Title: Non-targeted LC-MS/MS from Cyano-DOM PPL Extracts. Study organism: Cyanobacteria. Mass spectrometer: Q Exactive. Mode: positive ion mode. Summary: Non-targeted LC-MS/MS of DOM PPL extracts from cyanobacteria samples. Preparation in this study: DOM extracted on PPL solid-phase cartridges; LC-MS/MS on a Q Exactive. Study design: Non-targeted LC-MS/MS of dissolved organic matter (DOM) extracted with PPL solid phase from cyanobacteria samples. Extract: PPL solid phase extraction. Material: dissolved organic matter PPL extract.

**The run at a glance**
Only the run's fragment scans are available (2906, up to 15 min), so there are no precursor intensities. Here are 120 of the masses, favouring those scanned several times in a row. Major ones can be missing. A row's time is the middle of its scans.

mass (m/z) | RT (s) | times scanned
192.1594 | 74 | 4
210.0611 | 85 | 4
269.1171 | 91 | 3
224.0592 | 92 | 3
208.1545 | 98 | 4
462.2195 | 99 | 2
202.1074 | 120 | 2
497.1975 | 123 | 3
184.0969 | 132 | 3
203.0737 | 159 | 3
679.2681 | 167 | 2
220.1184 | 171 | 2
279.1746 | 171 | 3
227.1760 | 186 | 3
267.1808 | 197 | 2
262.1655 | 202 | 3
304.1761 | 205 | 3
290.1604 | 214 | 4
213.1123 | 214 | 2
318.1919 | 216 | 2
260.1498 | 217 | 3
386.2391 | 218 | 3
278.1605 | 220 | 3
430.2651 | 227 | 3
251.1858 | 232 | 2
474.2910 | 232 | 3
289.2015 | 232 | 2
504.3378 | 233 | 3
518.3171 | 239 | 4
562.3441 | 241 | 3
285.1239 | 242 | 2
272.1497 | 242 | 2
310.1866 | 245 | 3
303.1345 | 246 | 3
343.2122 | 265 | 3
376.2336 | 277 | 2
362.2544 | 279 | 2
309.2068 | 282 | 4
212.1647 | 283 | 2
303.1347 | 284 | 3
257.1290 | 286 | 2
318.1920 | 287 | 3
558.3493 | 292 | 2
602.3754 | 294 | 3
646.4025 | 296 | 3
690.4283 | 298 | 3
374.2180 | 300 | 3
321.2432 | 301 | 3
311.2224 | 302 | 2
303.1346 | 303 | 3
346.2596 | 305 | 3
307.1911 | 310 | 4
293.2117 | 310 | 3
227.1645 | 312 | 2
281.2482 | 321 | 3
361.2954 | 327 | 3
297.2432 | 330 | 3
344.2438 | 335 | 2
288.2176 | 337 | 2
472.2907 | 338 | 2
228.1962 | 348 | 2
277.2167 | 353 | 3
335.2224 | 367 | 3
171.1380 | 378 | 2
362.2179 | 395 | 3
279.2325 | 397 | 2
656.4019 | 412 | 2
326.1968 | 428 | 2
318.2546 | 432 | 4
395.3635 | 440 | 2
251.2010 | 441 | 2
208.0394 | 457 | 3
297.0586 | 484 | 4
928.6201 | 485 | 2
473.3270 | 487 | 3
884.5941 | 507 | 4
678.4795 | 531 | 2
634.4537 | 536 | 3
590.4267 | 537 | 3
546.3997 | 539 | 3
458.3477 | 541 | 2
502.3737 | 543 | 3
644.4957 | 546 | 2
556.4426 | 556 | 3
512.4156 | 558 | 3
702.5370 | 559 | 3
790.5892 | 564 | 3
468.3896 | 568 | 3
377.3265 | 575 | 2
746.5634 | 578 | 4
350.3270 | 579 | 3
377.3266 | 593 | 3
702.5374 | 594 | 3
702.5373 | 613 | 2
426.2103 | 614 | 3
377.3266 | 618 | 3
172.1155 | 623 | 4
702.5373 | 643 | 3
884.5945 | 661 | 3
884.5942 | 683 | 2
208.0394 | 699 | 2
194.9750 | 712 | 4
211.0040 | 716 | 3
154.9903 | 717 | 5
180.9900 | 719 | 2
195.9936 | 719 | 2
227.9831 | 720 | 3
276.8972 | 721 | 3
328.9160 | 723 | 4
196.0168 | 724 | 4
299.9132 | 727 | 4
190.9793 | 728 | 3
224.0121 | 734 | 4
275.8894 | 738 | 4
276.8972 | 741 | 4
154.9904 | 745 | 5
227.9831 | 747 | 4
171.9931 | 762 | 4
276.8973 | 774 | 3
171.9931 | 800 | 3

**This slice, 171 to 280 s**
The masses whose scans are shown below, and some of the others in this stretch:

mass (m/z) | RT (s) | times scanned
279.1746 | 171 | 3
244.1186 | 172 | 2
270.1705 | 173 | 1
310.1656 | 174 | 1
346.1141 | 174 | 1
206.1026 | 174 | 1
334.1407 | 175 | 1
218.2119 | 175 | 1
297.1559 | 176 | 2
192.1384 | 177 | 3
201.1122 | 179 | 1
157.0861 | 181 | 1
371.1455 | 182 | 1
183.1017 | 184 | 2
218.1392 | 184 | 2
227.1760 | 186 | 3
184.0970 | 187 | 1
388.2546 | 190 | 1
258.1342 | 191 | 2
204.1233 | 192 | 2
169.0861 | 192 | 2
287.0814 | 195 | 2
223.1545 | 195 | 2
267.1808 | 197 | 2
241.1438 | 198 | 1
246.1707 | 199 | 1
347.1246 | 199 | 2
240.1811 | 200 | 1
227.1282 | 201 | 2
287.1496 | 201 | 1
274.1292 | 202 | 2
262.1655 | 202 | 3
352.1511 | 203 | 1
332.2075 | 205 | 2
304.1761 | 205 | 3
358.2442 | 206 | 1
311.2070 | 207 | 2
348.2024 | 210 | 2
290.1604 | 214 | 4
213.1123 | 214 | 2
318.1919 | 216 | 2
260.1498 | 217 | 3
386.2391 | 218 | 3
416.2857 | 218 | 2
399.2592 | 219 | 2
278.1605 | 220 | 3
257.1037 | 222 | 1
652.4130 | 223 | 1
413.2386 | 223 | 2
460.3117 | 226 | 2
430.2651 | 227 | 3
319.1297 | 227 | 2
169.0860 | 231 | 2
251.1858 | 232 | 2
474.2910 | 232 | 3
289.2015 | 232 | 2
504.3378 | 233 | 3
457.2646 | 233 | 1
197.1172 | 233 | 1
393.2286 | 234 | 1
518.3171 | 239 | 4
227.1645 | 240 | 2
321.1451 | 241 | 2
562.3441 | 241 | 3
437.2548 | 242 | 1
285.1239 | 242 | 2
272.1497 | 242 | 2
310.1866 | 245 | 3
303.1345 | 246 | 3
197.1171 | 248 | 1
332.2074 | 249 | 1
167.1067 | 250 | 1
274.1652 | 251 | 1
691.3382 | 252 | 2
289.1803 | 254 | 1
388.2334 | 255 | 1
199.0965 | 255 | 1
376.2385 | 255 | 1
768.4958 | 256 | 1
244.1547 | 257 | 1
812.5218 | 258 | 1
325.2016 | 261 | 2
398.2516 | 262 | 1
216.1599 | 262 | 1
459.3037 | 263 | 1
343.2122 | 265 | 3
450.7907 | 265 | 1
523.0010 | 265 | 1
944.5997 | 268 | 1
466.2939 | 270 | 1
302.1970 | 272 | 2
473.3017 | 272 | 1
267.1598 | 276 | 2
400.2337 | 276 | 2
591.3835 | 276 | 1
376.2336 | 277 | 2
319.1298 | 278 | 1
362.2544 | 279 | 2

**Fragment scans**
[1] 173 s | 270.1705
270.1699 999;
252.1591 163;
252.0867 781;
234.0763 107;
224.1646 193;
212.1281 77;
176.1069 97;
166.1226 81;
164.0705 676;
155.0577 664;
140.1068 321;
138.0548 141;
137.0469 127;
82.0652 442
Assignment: Losses from the precursor: H2O to 252.1591, CH2O2 to 224.1646. Ion C14H24NO4+, likely [M+H]+ of C14H23NO4; structure open.

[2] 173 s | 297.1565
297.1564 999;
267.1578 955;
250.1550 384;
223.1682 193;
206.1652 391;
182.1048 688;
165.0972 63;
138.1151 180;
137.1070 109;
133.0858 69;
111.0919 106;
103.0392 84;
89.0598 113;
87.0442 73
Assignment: Ion formula probably C13H21N4O4+. This spectrum alone may not be enough to confirm it.

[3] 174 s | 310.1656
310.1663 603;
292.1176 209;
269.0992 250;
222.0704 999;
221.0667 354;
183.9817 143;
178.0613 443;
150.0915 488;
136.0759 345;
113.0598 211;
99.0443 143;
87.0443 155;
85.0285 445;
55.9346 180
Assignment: Ion formula C16H24NO5+; adduct and structure open. This scan alone may not settle the call.

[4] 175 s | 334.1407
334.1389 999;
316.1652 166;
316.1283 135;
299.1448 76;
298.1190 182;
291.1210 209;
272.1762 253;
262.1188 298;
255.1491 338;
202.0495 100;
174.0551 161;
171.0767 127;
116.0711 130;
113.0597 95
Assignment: Losses from the precursor: 2 H2O to 298.1190. Assigned ions: 316.1283 C16H18N3O4+, 298.1190 C16H16N3O3+, 262.1188 C13H16N3O3+, 174.0551 C10H8NO2+. Ion formula probably C16H20N3O5+.

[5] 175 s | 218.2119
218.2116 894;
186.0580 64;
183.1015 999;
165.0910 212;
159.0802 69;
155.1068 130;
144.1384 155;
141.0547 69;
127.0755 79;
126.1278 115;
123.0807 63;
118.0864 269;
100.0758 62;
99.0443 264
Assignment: Ion formula probably C12H28NO2+. This spectrum alone may not be enough to confirm it.

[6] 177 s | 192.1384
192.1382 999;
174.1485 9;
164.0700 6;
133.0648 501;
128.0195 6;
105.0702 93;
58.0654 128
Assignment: Peaks explained: 133.0648 C9H9O+, 105.0702 C8H9+, 58.0654 C3H8N+. Ion formula C12H18NO+; adduct and structure open.

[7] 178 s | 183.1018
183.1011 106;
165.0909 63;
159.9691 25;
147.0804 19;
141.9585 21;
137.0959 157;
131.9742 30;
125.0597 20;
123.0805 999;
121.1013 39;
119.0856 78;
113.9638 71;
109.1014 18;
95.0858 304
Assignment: Ion formula C10H15O3+; adduct and structure open.

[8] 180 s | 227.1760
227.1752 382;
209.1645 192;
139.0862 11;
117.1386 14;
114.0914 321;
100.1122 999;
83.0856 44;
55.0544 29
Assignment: Fragment formulas: 114.0914 C6H12NO+, 100.1122 C6H14N+. Ion formula C12H23N2O2+; adduct and structure open.

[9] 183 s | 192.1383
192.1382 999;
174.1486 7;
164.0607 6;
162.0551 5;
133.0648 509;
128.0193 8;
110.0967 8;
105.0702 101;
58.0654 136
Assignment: Fragments: 133.0648 C9H9O+, 58.0654 C3H8N+. Ion formula C12H18NO+; adduct and structure open.

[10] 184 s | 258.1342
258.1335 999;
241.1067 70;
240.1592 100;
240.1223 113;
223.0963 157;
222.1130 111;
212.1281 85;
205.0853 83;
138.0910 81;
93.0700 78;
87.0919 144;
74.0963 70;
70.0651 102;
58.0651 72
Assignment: Ion formula C12H20NO5+; adduct and structure open.

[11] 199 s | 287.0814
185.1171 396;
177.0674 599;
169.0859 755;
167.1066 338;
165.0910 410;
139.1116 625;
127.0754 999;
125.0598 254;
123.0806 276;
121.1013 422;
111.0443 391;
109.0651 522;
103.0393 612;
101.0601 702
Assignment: Ion C9H21O6P2+, likely [M+H]+ of C9H20O6P2; structure open. This scan alone may not settle the call.
Possible structures for C9H20O6P2 [M+H]+ (probability): CCC1(COP(C)(=O)OC)COP(C)(=O)OC1 24%; CCC1(COP(C)(=O)CO)COP(C)(=O)OC1 10%; COP1(=O)OC(C)(P(=O)(OC)OC)CC1(C)C 4%; not listed 62%

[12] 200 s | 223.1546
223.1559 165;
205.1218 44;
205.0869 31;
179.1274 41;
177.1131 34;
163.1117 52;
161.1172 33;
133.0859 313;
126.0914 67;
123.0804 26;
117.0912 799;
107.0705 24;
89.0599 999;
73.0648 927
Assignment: Fragment formulas: 117.0912 C6H13O2+, 89.0599 C4H9O2+, 73.0648 C4H9O+. Likely 3,6,9,12-Tetraoxatetradecan-1-ol, CCOCCOCCOCCOCCO (C10H22O5, [M+H]+).
Possible structures for C10H22O5 [M+H]+ (probability): 3,6,9,12-Tetraoxatetradecan-1-ol, CCOCCOCCOCCOCCO 79%; not listed 21%

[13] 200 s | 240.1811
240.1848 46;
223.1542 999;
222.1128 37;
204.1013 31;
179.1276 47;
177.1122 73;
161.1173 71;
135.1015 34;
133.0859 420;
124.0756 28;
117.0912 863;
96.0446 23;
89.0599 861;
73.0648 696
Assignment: Appears at about the same time as scan 12, and together they fit one molecule, C10H22O5, as [M+H]+ there and [M+NH4]+ here. Losses from the precursor: NH3 to 223.1542. Likely 3,6,9,12-Tetraoxatetradecan-1-ol, CCOCCOCCOCCOCCO (C10H22O5, [M+NH4]+).
Possible structures for C10H22O5 [M+NH4]+ (probability): 3,6,9,12-Tetraoxatetradecan-1-ol, CCOCCOCCOCCOCCO 75%; not listed 25%

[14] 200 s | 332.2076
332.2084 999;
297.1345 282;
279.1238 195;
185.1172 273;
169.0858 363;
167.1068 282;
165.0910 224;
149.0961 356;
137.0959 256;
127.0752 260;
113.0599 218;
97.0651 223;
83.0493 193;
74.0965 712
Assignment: Ion formula C16H30NO6+; adduct and structure open. This scan alone may not settle the call.

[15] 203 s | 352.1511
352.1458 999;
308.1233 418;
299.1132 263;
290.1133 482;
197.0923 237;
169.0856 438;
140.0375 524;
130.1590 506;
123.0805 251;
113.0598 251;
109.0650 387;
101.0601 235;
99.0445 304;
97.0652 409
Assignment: Low-mass fragments fit 130.1590 C8H20N+, 113.0598 C6H9O2+, 109.0650 C7H9O+, 99.0445 C5H7O2+, 97.0652 C6H9O+. Tentative formulas, best first: C16H22N3O6+ 0.65. If right, neutral C16H21N3O6, [M+H]+.

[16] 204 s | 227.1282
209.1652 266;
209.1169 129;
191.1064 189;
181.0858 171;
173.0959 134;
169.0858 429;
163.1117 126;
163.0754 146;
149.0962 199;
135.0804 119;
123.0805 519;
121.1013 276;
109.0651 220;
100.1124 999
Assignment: Losses from the precursor: H2O to 209.1169, 2 H2O to 191.1064, C2H6O to 181.0858, 3 H2O to 173.0959. Fragments: 169.0858 C9H13O3+, 123.0805 C8H11O+, 121.1013 C9H13+. Ion C12H19O4+, likely [M+H]+ of C12H18O4; structure open.

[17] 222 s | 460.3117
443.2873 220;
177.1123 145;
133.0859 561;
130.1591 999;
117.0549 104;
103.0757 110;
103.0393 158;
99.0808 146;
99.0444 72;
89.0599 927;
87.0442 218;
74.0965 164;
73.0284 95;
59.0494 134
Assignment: Fragment formulas: 133.0859 C6H13O3+, 89.0599 C4H9O2+. Ion formula probably C20H46NO10+.

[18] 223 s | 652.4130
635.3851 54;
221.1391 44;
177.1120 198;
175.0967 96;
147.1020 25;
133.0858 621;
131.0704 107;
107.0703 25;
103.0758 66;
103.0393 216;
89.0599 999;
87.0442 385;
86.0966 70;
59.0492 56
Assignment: Ion formula probably C28H62NO15+. Likely class: Organooxygen compounds.

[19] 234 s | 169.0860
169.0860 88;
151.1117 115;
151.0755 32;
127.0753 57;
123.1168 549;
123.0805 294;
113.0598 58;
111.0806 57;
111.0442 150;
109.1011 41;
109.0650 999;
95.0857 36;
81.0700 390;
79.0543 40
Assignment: Losses from the precursor: CH2O2 to 123.0805, C2H4O2 to 109.0650. Ion C9H13O3+, likely [M+H]+ of C9H12O3; structure open.

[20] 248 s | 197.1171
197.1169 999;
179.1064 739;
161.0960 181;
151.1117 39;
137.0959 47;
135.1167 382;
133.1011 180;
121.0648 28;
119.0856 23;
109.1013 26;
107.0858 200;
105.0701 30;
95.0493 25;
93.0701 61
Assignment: Peaks explained: 179.1064 C11H15O2+, 161.0960 C11H13O+, 135.1167 C10H15+, 133.1011 C10H13+, 107.0858 C8H11+, 93.0701 C7H9+. Loliolide, C11H16O3, [M+H]+, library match (level 2). SMILES CC1(C)CC(O)CC2(C)OC(=O)C=C12

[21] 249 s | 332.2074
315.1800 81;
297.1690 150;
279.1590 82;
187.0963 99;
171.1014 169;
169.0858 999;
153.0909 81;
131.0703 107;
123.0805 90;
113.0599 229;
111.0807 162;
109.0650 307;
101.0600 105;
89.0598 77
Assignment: Ion formula C16H30NO6+; adduct and structure open.

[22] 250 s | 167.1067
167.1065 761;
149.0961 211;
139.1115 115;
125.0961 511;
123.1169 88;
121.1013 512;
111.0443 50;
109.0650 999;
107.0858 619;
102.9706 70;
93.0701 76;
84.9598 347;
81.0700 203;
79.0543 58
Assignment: Ion formula C10H15O2+; adduct and structure open.

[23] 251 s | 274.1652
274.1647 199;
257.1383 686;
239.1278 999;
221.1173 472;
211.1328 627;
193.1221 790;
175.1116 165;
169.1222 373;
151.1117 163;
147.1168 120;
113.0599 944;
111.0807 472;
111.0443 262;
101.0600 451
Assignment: Peaks explained: 257.1383 C13H21O5+, 239.1278 C13H19O4+, 193.1221 C12H17O2+, 113.0599 C6H9O2+. Ion C13H24NO5+, likely [M+NH4]+ of C13H20O5; structure open.
Possible structures for C13H20O5 [M+NH4]+ (probability): CC1CC(C)(C2OC(=O)C(C)C(O)C2C)OC1=O 37%; CC(=O)C1(C)CC2(O)CC(C)(C(C)=O)OC2(C)O1 8%; not listed 55%

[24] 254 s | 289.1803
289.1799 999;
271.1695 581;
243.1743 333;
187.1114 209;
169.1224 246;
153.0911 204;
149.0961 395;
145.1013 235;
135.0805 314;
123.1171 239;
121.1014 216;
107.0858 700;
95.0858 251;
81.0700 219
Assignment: Assigned product ions: 271.1695 C18H23O2+, 243.1743 C17H23O+, 149.0961 C10H13O+, 107.0858 C8H11+. Ion formula C18H25O3+; adduct and structure open.

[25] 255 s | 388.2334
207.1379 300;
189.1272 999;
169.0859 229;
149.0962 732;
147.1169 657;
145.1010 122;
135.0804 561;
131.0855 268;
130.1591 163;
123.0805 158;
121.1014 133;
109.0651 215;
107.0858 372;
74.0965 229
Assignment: Assigned ions: 207.1379 C13H19O2+, 189.1272 C13H17O+, 149.0962 C10H13O+, 147.1169 C11H15+, 135.0804 C9H11O+, 107.0858 C8H11+. Ion formula C19H34NO7+; adduct and structure open.

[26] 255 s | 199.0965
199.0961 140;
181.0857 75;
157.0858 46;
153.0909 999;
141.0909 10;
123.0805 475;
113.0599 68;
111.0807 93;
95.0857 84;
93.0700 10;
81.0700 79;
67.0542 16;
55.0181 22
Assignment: Ion formula C10H15O4+; adduct and structure open.

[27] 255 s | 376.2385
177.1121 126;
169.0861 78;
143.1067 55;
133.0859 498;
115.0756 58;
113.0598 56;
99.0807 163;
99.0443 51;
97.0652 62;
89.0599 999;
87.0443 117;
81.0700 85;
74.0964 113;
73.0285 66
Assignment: Low-mass fragments fit 133.0859 C6H13O3+, 99.0807 C6H11O+, 89.0599 C4H9O2+, 87.0443 C4H7O2+, 74.0964 C4H12N+. Often a marker: 133.0859 (polyethylene glycol unit), 89.0599 (polyethylene glycol unit); isomers are possible.

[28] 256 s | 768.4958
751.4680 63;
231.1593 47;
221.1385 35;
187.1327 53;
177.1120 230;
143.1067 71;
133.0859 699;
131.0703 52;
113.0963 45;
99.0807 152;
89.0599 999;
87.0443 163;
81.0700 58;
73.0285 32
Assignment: Ion C34H74NO17+, likely [M+NH4]+ of C34H70O17; structure open. Likely class: Organooxygen compounds.
Possible structures for C34H70O17 [M+NH4]+ (probability): CCC(CO)(COCCOCCOCCOCCOCCOCCOCCO)COCCOCCOCCOCCOCCOCCOCCO (in silico) 7%; CCC(COCCOCCOCCOCCO)(COCCOCCOCCOCCOCCO)COCCOCCOCCOCCOCCO (in silico) 4%; not listed 89%

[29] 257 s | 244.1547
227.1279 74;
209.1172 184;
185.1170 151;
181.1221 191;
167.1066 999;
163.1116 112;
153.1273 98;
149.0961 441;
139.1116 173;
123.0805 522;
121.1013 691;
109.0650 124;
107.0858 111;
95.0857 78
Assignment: Ion formula C12H22NO4+; adduct and structure open.

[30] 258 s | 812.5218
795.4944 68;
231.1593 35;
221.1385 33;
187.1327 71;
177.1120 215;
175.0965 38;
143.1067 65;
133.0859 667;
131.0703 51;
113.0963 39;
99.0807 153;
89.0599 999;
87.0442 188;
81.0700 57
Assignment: Ion C36H78NO18+, likely [M+NH4]+ of C36H74O18; structure open. Likely class: Organooxygen compounds.

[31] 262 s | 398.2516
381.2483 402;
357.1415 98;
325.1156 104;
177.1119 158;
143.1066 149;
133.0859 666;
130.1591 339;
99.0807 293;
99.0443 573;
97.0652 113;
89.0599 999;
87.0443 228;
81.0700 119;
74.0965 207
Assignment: Low-mass fragments fit 133.0859 C6H13O3+, 130.1591 C8H20N+, 99.0807 C6H11O+, 99.0443 C5H7O2+, 89.0599 C4H9O2+. Often a marker: 133.0859 (polyethylene glycol unit), 89.0599 (polyethylene glycol unit); isomers are possible. Tentative formulas, best first: C19H37NNaO6+ 0.08.

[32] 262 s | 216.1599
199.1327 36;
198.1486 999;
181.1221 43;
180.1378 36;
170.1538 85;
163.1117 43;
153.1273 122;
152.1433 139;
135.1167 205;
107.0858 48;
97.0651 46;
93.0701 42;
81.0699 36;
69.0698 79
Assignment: Assigned ions: 198.1486 C11H20NO2+, 152.1433 C10H18N+, 135.1167 C10H15+. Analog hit: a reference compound | CCCC(C)CC(CN)CC(=O)O | [M+H]+ | delta +27.9949 | +CO. Likely C11H21NO3, observed as [M+H]+. The scaffold is a hypothesis.

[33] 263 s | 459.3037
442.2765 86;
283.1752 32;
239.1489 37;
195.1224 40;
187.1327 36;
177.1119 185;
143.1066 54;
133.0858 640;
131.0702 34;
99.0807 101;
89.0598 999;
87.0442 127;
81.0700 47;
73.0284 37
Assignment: Low-mass fragments fit 143.1066 C8H15O2+, 133.0858 C6H13O3+, 99.0807 C6H11O+, 89.0598 C4H9O2+, 87.0442 C4H7O2+. Often a marker: 133.0858 (polyethylene glycol unit), 89.0598 (polyethylene glycol unit); isomers are possible.

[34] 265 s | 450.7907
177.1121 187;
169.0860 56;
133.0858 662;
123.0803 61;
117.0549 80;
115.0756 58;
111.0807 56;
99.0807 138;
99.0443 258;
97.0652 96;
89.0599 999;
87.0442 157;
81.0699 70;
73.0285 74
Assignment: Low-mass fragments fit 133.0858 C6H13O3+, 99.0807 C6H11O+, 99.0443 C5H7O2+, 89.0599 C4H9O2+, 87.0442 C4H7O2+. Often a marker: 133.0858 (polyethylene glycol unit), 89.0599 (polyethylene glycol unit); isomers are possible.

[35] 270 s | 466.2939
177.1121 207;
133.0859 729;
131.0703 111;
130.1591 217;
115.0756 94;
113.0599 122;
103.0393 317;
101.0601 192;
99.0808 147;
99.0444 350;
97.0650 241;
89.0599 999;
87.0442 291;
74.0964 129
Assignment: Tentative formulas, best first: C22H45NO7P+ 0.77. If right, neutral C22H44NO7P, [M+H]+. Assuming C22H45NO7P+: assigned ions: 133.0859 C6H13O3+, 103.0393 C4H7O3+, 99.0444 C5H7O2+, 89.0599 C4H9O2+.

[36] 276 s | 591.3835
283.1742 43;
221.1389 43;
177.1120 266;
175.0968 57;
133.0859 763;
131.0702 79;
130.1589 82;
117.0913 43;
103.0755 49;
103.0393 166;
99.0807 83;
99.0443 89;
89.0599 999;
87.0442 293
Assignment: Low-mass fragments fit 133.0859 C6H13O3+, 103.0393 C4H7O3+, 99.0443 C5H7O2+, 89.0599 C4H9O2+, 87.0442 C4H7O2+. Often a marker: 133.0859 (polyethylene glycol unit), 89.0599 (polyethylene glycol unit); isomers are possible.

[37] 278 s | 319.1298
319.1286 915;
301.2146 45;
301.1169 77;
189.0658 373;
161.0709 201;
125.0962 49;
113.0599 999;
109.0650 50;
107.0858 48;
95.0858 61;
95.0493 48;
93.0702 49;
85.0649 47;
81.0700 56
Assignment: Ion formula probably C16H19N2O5+. This ion alone may not settle the call.

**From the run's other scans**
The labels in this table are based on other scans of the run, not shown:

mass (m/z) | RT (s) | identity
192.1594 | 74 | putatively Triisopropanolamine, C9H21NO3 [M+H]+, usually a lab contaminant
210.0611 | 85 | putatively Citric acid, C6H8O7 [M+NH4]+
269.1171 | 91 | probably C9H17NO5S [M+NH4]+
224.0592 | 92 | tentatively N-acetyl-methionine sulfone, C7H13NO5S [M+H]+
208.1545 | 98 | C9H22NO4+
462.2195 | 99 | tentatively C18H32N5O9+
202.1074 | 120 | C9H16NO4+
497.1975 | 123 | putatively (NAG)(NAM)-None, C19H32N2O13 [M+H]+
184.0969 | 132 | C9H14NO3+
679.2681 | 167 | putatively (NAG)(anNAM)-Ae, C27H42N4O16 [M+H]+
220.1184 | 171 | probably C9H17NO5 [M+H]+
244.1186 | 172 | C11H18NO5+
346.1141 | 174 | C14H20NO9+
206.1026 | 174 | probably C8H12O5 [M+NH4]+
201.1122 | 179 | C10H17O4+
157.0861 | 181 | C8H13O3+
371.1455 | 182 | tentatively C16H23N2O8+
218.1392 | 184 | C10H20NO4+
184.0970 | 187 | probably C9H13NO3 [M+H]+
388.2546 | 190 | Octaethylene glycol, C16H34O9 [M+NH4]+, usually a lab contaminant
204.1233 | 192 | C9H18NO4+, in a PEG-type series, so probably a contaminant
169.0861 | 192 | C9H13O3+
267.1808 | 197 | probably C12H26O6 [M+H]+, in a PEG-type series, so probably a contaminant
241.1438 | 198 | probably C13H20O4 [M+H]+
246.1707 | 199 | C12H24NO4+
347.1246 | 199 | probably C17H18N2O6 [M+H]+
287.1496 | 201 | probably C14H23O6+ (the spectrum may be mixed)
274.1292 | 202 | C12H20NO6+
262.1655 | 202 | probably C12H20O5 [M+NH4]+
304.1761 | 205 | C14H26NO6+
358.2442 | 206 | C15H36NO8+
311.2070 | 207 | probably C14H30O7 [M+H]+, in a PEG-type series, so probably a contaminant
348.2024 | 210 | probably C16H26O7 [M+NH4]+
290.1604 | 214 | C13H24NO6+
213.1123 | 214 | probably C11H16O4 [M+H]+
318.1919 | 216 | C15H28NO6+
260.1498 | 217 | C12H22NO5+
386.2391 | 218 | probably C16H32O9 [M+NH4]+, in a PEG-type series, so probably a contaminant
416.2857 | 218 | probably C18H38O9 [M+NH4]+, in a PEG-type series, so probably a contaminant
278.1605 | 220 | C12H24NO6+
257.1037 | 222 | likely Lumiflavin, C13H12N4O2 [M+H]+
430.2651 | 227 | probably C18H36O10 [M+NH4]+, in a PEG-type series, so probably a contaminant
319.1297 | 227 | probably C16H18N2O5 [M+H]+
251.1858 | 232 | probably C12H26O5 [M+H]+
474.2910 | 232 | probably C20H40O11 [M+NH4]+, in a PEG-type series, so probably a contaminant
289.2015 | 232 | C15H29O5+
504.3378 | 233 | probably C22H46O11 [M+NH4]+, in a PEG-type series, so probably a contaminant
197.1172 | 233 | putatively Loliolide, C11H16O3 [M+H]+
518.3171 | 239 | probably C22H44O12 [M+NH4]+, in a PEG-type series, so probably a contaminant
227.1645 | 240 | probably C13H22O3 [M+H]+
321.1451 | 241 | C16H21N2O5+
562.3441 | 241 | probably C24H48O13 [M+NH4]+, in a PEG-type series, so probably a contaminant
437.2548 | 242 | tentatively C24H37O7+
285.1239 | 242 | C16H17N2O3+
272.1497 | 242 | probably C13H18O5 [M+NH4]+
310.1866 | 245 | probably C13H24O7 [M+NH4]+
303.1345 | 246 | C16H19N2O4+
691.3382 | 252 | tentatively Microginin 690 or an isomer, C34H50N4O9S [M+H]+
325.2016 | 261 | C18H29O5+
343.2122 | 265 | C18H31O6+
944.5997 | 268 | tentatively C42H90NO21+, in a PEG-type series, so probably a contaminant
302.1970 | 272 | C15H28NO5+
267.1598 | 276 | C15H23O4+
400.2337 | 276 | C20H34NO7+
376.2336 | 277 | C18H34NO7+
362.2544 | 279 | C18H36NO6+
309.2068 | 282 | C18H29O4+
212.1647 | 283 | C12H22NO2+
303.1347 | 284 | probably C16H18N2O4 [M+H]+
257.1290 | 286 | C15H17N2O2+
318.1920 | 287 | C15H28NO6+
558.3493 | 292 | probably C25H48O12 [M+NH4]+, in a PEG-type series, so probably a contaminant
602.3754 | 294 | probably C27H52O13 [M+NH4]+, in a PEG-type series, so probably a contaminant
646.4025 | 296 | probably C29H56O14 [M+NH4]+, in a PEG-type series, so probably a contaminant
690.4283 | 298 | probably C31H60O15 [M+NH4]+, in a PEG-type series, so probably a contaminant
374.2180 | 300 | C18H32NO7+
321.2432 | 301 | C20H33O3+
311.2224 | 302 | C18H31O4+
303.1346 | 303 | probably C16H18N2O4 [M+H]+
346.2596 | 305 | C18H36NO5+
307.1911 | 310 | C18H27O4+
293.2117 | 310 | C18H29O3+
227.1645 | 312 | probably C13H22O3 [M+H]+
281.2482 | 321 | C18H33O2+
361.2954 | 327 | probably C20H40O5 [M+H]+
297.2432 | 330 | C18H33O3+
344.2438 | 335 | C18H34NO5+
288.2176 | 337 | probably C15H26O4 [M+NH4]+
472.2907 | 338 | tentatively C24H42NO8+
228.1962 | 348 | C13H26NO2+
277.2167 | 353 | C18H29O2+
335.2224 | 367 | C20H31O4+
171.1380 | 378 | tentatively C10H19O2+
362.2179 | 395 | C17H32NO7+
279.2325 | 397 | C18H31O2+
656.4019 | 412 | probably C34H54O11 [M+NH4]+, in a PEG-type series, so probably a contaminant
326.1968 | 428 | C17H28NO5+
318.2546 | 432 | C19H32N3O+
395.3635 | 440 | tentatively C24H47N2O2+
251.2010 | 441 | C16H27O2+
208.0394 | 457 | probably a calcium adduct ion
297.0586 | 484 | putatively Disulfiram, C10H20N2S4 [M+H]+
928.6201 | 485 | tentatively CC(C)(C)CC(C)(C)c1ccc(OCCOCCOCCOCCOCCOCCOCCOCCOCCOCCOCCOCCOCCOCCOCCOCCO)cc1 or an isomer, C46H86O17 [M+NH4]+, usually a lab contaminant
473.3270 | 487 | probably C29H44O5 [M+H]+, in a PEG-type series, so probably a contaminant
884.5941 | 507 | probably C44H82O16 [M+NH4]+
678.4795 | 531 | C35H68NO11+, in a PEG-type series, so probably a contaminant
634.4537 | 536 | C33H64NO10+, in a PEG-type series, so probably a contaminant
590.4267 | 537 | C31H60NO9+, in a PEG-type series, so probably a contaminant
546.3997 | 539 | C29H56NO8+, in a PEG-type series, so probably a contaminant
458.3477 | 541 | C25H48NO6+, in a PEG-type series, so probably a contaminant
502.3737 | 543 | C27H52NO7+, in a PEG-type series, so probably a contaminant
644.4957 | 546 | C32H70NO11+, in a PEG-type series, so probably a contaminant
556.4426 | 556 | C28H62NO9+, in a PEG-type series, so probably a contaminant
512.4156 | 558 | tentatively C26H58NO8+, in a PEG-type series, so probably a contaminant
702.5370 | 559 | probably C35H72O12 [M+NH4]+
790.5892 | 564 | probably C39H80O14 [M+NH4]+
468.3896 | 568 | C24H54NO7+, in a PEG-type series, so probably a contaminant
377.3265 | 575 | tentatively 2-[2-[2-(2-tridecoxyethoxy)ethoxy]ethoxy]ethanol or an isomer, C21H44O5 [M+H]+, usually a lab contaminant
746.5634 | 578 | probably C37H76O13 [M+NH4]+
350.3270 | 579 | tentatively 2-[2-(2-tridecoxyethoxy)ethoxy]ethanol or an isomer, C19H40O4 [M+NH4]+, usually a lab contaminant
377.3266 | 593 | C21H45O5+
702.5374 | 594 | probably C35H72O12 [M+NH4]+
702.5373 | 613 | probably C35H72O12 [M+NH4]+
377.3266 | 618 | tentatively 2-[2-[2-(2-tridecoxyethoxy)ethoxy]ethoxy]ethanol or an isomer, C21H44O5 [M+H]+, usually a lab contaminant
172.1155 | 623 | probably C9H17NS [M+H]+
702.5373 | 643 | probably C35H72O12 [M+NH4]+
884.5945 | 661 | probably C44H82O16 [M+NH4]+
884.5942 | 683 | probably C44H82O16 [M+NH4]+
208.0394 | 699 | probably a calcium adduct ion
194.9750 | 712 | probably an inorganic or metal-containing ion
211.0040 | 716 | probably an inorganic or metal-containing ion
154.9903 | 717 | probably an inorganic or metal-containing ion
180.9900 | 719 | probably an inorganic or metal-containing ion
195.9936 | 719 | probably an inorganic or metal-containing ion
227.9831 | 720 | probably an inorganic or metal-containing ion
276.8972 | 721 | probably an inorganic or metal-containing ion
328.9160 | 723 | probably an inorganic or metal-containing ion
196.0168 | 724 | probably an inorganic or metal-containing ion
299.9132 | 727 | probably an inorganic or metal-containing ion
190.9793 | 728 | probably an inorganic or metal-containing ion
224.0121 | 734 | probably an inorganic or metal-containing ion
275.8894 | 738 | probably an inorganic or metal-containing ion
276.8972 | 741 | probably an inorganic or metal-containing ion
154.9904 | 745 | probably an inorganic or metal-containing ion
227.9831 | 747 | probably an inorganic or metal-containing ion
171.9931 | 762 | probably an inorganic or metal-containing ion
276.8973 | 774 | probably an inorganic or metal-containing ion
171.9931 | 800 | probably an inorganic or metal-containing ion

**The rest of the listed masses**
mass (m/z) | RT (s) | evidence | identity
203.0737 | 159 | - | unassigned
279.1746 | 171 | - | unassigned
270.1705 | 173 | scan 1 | probably C14H23NO4 [M+H]+
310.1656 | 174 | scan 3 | probably C16H24NO5+
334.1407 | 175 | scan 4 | tentatively C16H20N3O5+
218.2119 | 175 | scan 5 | tentatively C12H28NO2+
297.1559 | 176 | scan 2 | tentatively C13H21N4O4+
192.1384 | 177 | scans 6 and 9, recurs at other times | C12H18NO+ (perhaps background, or a peak's tail)
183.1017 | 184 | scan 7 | C10H15O3+
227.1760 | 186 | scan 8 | C12H23N2O2+
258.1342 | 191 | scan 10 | C12H20NO5+
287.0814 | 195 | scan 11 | probably C9H20O6P2 [M+H]+
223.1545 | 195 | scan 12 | likely 3,6,9,12-Tetraoxatetradecan-1-ol, C10H22O5 [M+H]+, usually a lab contaminant
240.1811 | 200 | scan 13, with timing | probably [M+NH4]+ of the molecule that gives 223.1545 (likely 3,6,9,12-Tetraoxatetradecan-1-ol), usually a lab contaminant
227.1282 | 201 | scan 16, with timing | probably [M+H-H2O]+ of the molecule that gives 262.1655 (C12H20O5)
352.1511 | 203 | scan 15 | unassigned
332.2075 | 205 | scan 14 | probably C16H30NO6+
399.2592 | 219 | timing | probably [M+H]+ of the molecule that gives 416.2857 (C18H38O9), in a PEG-type series, so probably a contaminant
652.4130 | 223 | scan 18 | tentatively C28H62NO15+, in a PEG-type series, so probably a contaminant
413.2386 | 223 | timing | probably [M+H]+ of the molecule that gives 430.2651 (C18H36O10), in a PEG-type series, so probably a contaminant
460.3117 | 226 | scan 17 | tentatively C20H46NO10+, in a PEG-type series, so probably a contaminant
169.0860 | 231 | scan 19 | probably C9H12O3 [M+H]+
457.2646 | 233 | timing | probably [M+H]+ of the molecule that gives 474.2910 (C20H40O11), in a PEG-type series, so probably a contaminant
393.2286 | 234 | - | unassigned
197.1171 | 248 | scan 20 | putatively Loliolide, C11H16O3 [M+H]+
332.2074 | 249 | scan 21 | C16H30NO6+
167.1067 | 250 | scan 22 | C10H15O2+
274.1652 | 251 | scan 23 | probably C13H20O5 [M+NH4]+
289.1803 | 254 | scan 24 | C18H25O3+
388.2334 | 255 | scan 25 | C19H34NO7+
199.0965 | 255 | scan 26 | C10H15O4+
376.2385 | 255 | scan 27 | unassigned
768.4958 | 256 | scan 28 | probably C34H70O17 [M+NH4]+, in a PEG-type series, so probably a contaminant
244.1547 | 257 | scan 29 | C12H22NO4+
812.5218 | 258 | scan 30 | probably C36H74O18 [M+NH4]+, in a PEG-type series, so probably a contaminant
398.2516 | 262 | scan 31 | unassigned
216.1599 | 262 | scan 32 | probably C11H21NO3 [M+H]+
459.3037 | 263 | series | likely a PEG-type polymer or detergent, in a series 44.026 Da apart in neutral mass
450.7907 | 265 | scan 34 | unassigned
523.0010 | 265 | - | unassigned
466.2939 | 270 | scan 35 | unassigned
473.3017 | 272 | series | likely a PEG-type polymer or detergent, in a series 44.026 Da apart in neutral mass
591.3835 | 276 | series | likely a PEG-type polymer or detergent, in a series 44.026 Da apart in neutral mass
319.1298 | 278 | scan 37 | tentatively C16H19N2O5+
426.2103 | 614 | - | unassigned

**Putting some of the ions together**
- At 195 s, 2 masses probably come from one molecule, likely 3,6,9,12-Tetraoxatetradecan-1-ol (C10H22O5), usually a lab contaminant: 223.1545 [M+H]+ and 240.1811 [M+NH4]+.
- At 202 s, 2 masses probably come from one molecule, C12H20O5: 262.1655 [M+NH4]+ and 227.1282 [M+H-H2O]+.
- At 218 s, 2 masses probably come from one molecule, C18H38O9, in a PEG-type series, so probably a contaminant: 416.2857 [M+NH4]+ and 399.2592 [M+H]+.
- At 227 s, 2 masses probably come from one molecule, C18H36O10, in a PEG-type series, so probably a contaminant: 430.2651 [M+NH4]+ and 413.2386 [M+H]+.
- At 232 s, 2 masses probably come from one molecule, C20H40O11, in a PEG-type series, so probably a contaminant: 474.2910 [M+NH4]+ and 457.2646 [M+H]+.